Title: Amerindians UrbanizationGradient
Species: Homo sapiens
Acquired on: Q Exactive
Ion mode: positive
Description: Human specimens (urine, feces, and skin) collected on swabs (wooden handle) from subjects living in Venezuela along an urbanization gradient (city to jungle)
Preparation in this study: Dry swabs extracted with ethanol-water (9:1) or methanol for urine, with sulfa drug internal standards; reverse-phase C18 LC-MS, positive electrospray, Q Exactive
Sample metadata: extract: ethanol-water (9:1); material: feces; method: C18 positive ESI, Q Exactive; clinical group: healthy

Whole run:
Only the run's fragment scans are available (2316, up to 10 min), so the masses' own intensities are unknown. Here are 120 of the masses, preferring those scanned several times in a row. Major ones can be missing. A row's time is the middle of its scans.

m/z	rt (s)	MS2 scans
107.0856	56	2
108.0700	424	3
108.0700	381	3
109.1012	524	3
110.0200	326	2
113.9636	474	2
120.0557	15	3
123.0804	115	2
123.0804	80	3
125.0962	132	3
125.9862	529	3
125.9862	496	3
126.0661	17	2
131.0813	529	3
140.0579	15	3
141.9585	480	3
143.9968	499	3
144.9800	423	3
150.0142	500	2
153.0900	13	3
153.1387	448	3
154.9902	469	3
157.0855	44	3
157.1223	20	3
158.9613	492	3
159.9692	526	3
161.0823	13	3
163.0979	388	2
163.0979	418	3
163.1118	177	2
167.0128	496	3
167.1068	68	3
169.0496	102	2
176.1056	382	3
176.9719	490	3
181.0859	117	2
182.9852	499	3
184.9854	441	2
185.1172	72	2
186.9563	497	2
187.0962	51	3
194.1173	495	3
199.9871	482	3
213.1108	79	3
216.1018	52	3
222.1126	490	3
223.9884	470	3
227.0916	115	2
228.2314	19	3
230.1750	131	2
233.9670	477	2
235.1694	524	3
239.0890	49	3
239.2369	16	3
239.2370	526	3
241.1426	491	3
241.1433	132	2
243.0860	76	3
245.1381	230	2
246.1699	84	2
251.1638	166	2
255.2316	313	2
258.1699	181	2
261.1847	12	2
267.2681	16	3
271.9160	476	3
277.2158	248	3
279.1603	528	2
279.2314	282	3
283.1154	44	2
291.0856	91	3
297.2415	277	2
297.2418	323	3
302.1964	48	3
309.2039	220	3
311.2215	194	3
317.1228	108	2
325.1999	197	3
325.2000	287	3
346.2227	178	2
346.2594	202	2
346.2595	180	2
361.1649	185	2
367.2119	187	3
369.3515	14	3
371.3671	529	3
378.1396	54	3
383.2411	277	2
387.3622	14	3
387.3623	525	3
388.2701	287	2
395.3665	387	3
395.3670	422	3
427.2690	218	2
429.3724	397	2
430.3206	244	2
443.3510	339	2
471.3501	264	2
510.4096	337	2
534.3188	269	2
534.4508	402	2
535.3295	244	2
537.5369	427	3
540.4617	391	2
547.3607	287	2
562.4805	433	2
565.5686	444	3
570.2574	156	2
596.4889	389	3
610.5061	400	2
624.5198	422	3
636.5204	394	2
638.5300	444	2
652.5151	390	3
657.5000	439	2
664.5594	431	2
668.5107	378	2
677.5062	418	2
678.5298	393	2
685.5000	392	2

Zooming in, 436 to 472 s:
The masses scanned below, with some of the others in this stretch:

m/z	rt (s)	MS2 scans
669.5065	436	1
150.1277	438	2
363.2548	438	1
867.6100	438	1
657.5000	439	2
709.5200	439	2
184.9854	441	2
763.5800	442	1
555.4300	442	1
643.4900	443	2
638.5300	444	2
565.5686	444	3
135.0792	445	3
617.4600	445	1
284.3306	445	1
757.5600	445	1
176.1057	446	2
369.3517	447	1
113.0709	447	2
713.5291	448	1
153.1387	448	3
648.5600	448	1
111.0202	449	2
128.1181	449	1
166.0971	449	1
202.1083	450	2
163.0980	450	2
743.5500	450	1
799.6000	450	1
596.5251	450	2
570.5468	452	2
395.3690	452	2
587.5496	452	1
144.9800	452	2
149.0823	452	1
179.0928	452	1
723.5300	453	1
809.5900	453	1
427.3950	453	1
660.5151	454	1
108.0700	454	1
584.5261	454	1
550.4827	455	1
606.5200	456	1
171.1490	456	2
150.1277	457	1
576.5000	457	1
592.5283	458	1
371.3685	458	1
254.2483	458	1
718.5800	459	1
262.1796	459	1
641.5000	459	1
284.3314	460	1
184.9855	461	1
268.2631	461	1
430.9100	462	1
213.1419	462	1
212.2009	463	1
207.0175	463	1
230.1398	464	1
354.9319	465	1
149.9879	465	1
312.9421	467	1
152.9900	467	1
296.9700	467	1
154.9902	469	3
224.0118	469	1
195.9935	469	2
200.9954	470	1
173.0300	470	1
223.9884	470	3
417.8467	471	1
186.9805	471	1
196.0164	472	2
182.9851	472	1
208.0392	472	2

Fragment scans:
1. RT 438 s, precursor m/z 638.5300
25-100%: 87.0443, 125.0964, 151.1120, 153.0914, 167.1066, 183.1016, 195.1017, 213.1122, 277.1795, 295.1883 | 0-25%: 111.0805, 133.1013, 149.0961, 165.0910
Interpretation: Small ions: 151.1120 C10H15O+, 87.0443 C4H7O2+.

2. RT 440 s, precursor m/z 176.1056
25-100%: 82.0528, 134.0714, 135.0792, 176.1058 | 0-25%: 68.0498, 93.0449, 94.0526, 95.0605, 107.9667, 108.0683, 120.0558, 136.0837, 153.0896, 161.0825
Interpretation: Small ions: 134.0714 C7H8N3+.

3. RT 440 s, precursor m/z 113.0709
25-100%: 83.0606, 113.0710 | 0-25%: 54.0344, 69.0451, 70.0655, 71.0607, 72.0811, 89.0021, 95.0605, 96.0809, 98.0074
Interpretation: Ion C5H9N2O+, likely [M+H]+ of C5H8N2O; structure open.
Annotated peaks: 113.0710 = precursor; 95.0605 = C5H7N2+ (loss of H2O); 83.0606 = C4H7N2+ (loss of CH2O); 71.0607 = C3H7N2+ (loss of C2H2O); 70.0655 = C4H8N+ (loss of HNCO); 69.0451 = C3H5N2+ (loss of C2H4O); 54.0344 = C3H4N+ (loss of C2H5NO)

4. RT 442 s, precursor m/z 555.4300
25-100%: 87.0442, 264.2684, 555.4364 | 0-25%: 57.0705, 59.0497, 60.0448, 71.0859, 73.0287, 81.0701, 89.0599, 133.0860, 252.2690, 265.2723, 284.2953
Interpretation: Best ion formula, uncertain: C28H60NO9+. The selected precursor is its M+1 isotope peak.

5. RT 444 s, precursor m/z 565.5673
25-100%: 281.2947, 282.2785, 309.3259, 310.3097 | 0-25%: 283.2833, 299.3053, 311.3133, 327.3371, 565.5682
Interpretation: Likely N-[2-(hexadecanoylamino)ethyl]octadecanamide, CCCCCCCCCCCCCCCCCC(=O)NCCNC(=O)CCCCCCCCCCCCCCC or a close isomer (C36H72N2O2, [M+H]+).
Annotated peaks: 565.5682 = precursor; 327.3371 = C20H43N2O+; 310.3097 = C20H40NO+; 309.3259 = C20H41N2+; 299.3053 = C18H39N2O+; 282.2785 = C18H36NO+; 281.2947 = C18H37N2+

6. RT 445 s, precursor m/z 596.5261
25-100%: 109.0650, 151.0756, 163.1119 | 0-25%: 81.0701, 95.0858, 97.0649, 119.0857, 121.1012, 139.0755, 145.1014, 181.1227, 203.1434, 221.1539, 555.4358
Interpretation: Best ion formula, uncertain: C36H70NO5+. This scan alone may not settle the call.
Annotated peaks: 221.1539 = C14H21O2+; 203.1434 = C14H19O+; 181.1227 = C11H17O2+; 163.1119 = C11H15O+; 151.0756 = C9H11O2+; 145.1014 = C11H13+; 139.0755 = C8H11O2+; 119.0857 = C9H11+; 109.0650 = C7H9O+; 97.0649 = C6H9O+; 95.0858 = C7H11+; 81.0701 = C6H9+

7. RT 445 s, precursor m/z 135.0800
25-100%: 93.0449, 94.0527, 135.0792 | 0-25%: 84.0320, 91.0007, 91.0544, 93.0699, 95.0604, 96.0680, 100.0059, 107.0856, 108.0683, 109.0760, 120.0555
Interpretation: Best ion formula, uncertain: C9H11O+. Possibly formed in the source.

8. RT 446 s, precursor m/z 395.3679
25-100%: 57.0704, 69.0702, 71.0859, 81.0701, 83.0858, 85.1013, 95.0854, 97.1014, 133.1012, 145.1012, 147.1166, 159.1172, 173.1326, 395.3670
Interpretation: Ion C29H47+, likely [M+H-2H2O]+ of C29H50O2; structure open. Likely class: Steroids and steroid derivatives.
Annotated peaks: 395.3670 = precursor; 173.1326 = C13H17+; 159.1172 = C12H15+; 145.1012 = C11H13+; 97.1014 = C7H13+; 95.0854 = C7H11+; 85.1013 = C6H13+; 83.0858 = C6H11+; 81.0701 = C6H9+; 71.0859 = C5H11+; 69.0702 = C5H9+; 57.0704 = C4H9+

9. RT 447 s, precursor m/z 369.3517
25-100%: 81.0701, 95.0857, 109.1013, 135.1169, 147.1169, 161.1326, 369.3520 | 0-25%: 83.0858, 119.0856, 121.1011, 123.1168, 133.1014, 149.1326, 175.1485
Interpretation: The ion is C27H45+. Likely class: Steroids and steroid derivatives.
Annotated peaks: 369.3520 = precursor; 175.1485 = C13H19+; 161.1326 = C12H17+; 149.1326 = C11H17+; 123.1168 = C9H15+; 119.0856 = C9H11+; 109.1013 = C8H13+; 95.0857 = C7H11+; 83.0858 = C6H11+; 81.0701 = C6H9+

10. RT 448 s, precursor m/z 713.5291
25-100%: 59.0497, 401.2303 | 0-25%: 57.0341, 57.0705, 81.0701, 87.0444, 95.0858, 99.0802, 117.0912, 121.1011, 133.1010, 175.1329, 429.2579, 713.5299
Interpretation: Small ions: 117.0912 C6H13O2+, 95.0858 C7H11+, 87.0444 C4H7O2+, 81.0701 C6H9+, 59.0497 C3H7O+, 57.0341 C3H5O+. Ranked ion formulas (unconfirmed): C39H73N2O9+, score 0.12.

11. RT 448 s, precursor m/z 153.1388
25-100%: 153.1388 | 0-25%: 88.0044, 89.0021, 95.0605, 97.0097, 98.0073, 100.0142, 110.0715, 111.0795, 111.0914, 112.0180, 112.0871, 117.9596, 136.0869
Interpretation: The ion is C9H17N2+. This scan alone may not settle the call.

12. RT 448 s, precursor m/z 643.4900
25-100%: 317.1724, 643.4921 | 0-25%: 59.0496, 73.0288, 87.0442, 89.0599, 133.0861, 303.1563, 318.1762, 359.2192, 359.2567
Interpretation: Small ions: 89.0599 C4H9O2+, 87.0442 C4H7O2+, 73.0288 C3H5O2+, 59.0496 C3H7O+. Ranked ion formulas (unconfirmed): C38H68NaO6+, score 0.13.

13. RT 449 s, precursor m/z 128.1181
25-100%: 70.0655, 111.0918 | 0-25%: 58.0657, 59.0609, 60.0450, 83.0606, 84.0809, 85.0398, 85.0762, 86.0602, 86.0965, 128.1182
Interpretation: The ion is C6H14N3+.
Annotated peaks: 128.1182 = precursor; 111.0918 = C6H11N2+ (loss of NH3); 86.0965 = C5H12N+ (loss of CH2N2); 85.0762 = C4H9N2+ (loss of C2H5N); 70.0655 = C4H8N+ (loss of C2H6N2); 59.0609 = C2H7N2+ (loss of C4H7N); 58.0657 = C3H8N+ (loss of C3H6N2)
Possible structures for C6H13N3 [M+H]+ (probability): 2-(2-methyl-4,5-dihydroimidazol-1-yl)ethanamine, CC1=NCCN1CCN 0.10; not listed 0.90

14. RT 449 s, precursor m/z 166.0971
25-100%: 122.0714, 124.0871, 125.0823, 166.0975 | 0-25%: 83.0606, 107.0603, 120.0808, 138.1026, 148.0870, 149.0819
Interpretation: Ion C8H12N3O+, likely [M+H]+ of C8H11N3O; structure open.
Annotated peaks: 166.0975 = precursor; 148.0870 = C8H10N3+ (loss of H2O); 124.0871 = C6H10N3+ (loss of C2H2O); 122.0714 = C6H8N3+ (loss of C2H4O); 107.0603 = C6H7N2+ (loss of C2H5NO); 83.0606 = C4H7N2+ (loss of C4H5NO)
Possible structures for C8H11N3O [M+H]+ (probability): N-[(2-methylpyrimidin-4-yl)methyl]acetamide, CC(=O)NCc1ccnc(C)n1 0.05; CC(=O)Cc1cnc(C)nc1N (in silico) 0.05; Cc1ncc(CCC=O)c(N)n1 (in silico) 0.03; not listed 0.87

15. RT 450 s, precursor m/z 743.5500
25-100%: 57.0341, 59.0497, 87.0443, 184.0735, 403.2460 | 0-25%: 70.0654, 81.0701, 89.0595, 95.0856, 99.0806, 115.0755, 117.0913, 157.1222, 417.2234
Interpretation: Small ions: 117.0913 C6H13O2+, 115.0755 C6H11O2+, 99.0806 C6H11O+, 95.0856 C7H11+, 89.0595 C4H9O2+, 87.0443 C4H7O2+, 81.0701 C6H9+, 70.0654 C4H8N+, 59.0497 C3H7O+, 57.0341 C3H5O+.

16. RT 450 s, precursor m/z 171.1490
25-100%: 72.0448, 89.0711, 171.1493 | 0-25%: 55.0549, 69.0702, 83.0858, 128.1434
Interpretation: Ion C9H19N2O+, likely [M+H]+ of C9H18N2O; structure open.
Annotated peaks: 171.1493 = precursor; 128.1434 = C8H18N+ (loss of HNCO); 89.0711 = C3H9N2O+ (loss of C6H10); 83.0858 = C6H11+ (loss of C3H8N2O); 72.0448 = C3H6NO+ (loss of C6H13N); 69.0702 = C5H9+; 55.0549 = C4H7+
Possible structures for C9H18N2O [M+H]+ (probability): 3-Cyclohexyl-1,1-dimethylurea, CN(C)C(=O)NC1CCCCC1 0.28; not listed 0.72

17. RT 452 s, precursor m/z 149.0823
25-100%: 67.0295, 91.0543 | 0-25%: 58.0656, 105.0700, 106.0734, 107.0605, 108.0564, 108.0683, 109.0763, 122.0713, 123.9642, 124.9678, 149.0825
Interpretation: The ion is C7H9N4+.
Annotated peaks: 149.0825 = precursor; 122.0713 = C6H8N3+ (loss of HCN); 109.0763 = C6H9N2+ (loss of CN2); 107.0605 = C6H7N2+ (loss of CH2N2); 67.0295 = C3H3N2+ (loss of C4H6N2)

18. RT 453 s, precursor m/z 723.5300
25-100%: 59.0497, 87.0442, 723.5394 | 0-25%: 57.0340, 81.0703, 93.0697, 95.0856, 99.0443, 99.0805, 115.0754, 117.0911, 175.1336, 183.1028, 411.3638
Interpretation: Best ion formula, uncertain: C40H77NaO7P+. Another ion of the same compound would help confirm this.
Annotated peaks: 175.1336 = C9H19O3+; 117.0911 = C6H13O2+; 115.0754 = C6H11O2+; 99.0805 = C6H11O+; 99.0443 = C5H7O2+; 87.0442 = C4H7O2+; 59.0497 = C3H7O+; 57.0340 = C3H5O+

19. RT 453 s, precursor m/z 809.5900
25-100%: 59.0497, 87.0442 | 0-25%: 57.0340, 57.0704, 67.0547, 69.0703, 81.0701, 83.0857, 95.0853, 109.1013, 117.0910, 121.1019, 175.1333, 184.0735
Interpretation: Best ion formula, uncertain: C44H84NNaO8P+. The selected precursor is its M+1 isotope peak.

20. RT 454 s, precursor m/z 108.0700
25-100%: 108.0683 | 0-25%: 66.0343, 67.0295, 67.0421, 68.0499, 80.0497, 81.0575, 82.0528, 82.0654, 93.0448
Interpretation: Small ions: 93.0448 C5H5N2+, 80.0497 C5H6N+, 68.0499 C4H6N+, 67.0295 C3H3N2+, 66.0343 C4H4N+.

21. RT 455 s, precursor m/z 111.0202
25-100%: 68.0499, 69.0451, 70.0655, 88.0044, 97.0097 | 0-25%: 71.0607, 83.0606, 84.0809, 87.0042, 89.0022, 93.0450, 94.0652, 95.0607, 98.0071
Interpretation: Unknown.

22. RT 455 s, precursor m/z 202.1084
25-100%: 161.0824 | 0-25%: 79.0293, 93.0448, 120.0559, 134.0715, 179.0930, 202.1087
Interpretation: The ion is C10H12N5+.
Annotated peaks: 202.1087 = precursor; 161.0824 = C8H9N4+ (loss of C2H3N); 120.0559 = C6H6N3+ (loss of C4H6N2); 93.0448 = C5H5N2+

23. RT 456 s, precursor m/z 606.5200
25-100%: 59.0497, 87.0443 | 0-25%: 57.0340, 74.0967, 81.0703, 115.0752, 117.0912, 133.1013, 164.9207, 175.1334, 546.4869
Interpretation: Small ions: 117.0912 C6H13O2+, 87.0443 C4H7O2+, 74.0967 C4H12N+, 59.0497 C3H7O+, 57.0340 C3H5O+. Ranked ion formulas (unconfirmed): C36H68N3O4+, score 0.19.

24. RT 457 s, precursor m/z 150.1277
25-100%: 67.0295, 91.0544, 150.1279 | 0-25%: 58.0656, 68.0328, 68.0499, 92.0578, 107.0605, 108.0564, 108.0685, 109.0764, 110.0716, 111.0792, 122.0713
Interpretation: The ion is C10H16N+.

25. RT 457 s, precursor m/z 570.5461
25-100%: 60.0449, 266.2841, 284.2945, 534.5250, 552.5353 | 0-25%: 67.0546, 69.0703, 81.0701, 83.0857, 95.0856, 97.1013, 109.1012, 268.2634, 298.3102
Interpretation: Ion C35H72NO4+, likely [M+H]+ of C35H71NO4; structure open.
Annotated peaks: 552.5353 = C35H70NO3+ (loss of H2O); 534.5250 = C35H68NO2+ (loss of 2 H2O); 298.3102 = C19H40NO+; 284.2945 = C18H38NO+; 268.2634 = C17H34NO+; 266.2841 = C18H36N+; 109.1012 = C8H13+; 97.1013 = C7H13+; 95.0856 = C7H11+; 83.0857 = C6H11+; 81.0701 = C6H9+; 69.0703 = C5H9+; 67.0546 = C5H7+; 60.0449 = C2H6NO+

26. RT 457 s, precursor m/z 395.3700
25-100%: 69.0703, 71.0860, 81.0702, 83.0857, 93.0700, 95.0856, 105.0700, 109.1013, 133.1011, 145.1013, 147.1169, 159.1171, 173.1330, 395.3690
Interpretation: Ion C29H47+, likely [M+H-2H2O]+ of C29H50O2; structure open. Likely class: Steroids and steroid derivatives.
Annotated peaks: 395.3690 = precursor; 173.1330 = C13H17+; 159.1171 = C12H15+; 145.1013 = C11H13+; 109.1013 = C8H13+; 105.0700 = C8H9+; 95.0856 = C7H11+; 93.0700 = C7H9+; 83.0857 = C6H11+; 81.0702 = C6H9+; 71.0860 = C5H11+; 69.0703 = C5H9+

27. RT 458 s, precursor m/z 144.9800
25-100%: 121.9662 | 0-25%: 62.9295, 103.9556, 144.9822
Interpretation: Likely inorganic or metal-containing ion. This scan alone may not settle the call.

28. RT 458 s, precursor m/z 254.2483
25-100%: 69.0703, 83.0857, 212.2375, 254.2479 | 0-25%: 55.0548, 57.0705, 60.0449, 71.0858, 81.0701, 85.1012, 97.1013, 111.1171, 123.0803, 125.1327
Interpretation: Ion C16H32NO+, likely [M+H]+ of C16H31NO; structure open.
Annotated peaks: 254.2479 = precursor; 212.2375 = C14H30N+ (loss of C2H2O); 125.1327 = C9H17+; 111.1171 = C8H15+; 97.1013 = C7H13+; 85.1012 = C6H13+; 83.0857 = C6H11+; 81.0701 = C6H9+; 71.0858 = C5H11+; 69.0703 = C5H9+; 60.0449 = C2H6NO+; 57.0705 = C4H9+; 55.0548 = C4H7+

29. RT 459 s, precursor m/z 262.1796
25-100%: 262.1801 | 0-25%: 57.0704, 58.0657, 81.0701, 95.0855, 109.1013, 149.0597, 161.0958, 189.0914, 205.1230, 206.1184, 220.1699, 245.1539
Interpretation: The ion is C16H24NO2+.
Annotated peaks: 262.1801 = precursor; 245.1539 = C16H21O2+ (loss of NH3); 206.1184 = C12H16NO2+ (loss of C4H8); 189.0914 = C12H13O2+ (loss of C4H11N); 149.0597 = C9H9O2+; 95.0855 = C7H11+; 81.0701 = C6H9+; 58.0657 = C3H8N+; 57.0704 = C4H9+

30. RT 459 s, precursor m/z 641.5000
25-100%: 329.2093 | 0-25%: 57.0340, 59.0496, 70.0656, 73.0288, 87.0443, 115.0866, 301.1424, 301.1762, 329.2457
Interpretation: Small ions: 73.0288 C3H5O2+, 70.0656 C4H8N+, 59.0496 C3H7O+, 57.0340 C3H5O+. Ranked ion formulas (unconfirmed): C38H65N4O4+, score 0.08.

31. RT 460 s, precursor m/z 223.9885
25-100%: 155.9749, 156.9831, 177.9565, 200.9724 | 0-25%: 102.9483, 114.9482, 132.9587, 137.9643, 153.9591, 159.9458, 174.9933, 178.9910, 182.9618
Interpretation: Likely inorganic or metal-containing ion.

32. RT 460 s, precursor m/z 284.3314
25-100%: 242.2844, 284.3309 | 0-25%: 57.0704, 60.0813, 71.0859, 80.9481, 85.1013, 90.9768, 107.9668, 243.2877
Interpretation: The ion is C19H42N+. Likely class: Organonitrogen compounds.
Annotated peaks: 284.3309 = precursor; 242.2844 = C16H36N+ (loss of C3H6); 85.1013 = C6H13+; 71.0859 = C5H11+; 60.0813 = C3H10N+; 57.0704 = C4H9+

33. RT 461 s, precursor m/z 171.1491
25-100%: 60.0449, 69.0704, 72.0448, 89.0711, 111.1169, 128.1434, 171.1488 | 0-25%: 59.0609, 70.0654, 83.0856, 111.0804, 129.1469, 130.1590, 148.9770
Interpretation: Ion C9H19N2O+, likely [M+H]+ of C9H18N2O; structure open.
Annotated peaks: 171.1488 = precursor; 128.1434 = C8H18N+ (loss of HNCO); 111.1169 = C8H15+ (loss of CH4N2O); 111.0804 = C7H11O+ (loss of C2H8N2); 89.0711 = C3H9N2O+ (loss of C6H10); 83.0856 = C6H11+ (loss of C3H8N2O); 72.0448 = C3H6NO+ (loss of C6H13N); 70.0654 = C4H8N+; 69.0704 = C5H9+; 60.0449 = C2H6NO+; 59.0609 = C2H7N2+

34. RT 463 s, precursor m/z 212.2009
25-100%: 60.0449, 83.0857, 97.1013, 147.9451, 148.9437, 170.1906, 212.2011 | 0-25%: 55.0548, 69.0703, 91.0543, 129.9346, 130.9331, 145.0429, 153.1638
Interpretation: The ion is C13H26NO+.
Annotated peaks: 212.2011 = precursor; 170.1906 = C11H24N+ (loss of C2H2O); 153.1638 = C11H21+ (loss of C2H5NO); 97.1013 = C7H13+; 91.0543 = C7H7+; 83.0857 = C6H11+; 69.0703 = C5H9+; 60.0449 = C2H6NO+; 55.0548 = C4H7+

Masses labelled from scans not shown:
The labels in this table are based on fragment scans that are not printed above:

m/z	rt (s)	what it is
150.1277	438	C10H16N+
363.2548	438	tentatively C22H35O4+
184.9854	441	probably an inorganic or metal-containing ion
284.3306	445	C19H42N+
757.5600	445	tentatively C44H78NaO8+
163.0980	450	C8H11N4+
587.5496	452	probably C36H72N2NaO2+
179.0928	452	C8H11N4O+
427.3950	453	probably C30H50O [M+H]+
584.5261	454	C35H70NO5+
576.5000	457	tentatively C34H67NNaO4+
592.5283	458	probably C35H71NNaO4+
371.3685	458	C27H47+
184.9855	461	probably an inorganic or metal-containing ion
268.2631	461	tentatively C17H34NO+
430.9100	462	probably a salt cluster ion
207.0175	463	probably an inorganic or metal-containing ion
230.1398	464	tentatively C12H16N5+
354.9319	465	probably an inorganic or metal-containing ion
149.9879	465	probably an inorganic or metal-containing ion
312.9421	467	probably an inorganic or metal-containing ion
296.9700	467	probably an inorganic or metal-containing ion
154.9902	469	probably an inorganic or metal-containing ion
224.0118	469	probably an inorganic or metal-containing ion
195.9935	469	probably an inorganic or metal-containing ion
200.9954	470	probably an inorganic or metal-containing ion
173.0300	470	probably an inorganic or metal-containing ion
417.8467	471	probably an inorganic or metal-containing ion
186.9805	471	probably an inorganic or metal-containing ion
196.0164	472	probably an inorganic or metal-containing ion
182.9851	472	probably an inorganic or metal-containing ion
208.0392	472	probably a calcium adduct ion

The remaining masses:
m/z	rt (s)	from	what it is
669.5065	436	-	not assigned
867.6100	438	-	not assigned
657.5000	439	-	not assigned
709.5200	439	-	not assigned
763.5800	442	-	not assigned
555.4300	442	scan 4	perhaps an isotope peak of C28H60NO9+
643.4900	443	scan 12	not assigned
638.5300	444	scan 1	not assigned
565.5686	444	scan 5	likely N-[2-(hexadecanoylamino)ethyl]octadecanamide or an isomer, C36H72N2O2 [M+H]+, usually a lab contaminant
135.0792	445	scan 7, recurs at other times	tentatively C9H11O+ (perhaps background, or a peak's tail)
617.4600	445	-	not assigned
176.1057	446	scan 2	not assigned
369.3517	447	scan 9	C27H45+
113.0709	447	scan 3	probably C5H8N2O [M+H]+
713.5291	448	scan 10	not assigned
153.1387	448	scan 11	probably C9H17N2+
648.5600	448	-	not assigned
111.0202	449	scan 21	not assigned
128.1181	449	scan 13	C6H14N3+
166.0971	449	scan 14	probably C8H11N3O [M+H]+
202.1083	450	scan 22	C10H12N5+
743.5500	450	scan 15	not assigned
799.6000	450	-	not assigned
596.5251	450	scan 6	tentatively C36H70NO5+
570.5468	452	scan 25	probably C35H71NO4 [M+H]+
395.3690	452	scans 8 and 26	probably C29H50O2 [M+H-2H2O]+
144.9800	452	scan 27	probably an inorganic or metal-containing ion
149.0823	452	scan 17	C7H9N4+
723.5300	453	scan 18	tentatively C40H77NaO7P+
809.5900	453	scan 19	perhaps an isotope peak of C44H84NNaO8P+
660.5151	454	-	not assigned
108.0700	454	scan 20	not assigned
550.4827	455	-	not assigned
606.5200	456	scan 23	not assigned
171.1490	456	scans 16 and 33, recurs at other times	probably C9H18N2O [M+H]+ (perhaps background, or a peak's tail)
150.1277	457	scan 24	probably C10H16N+
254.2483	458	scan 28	probably C16H31NO [M+H]+
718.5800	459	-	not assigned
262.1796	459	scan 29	C16H24NO2+
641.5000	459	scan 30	not assigned
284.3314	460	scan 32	C19H42N+
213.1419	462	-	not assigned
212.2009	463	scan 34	C13H26NO+
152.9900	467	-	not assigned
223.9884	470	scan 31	probably an inorganic or metal-containing ion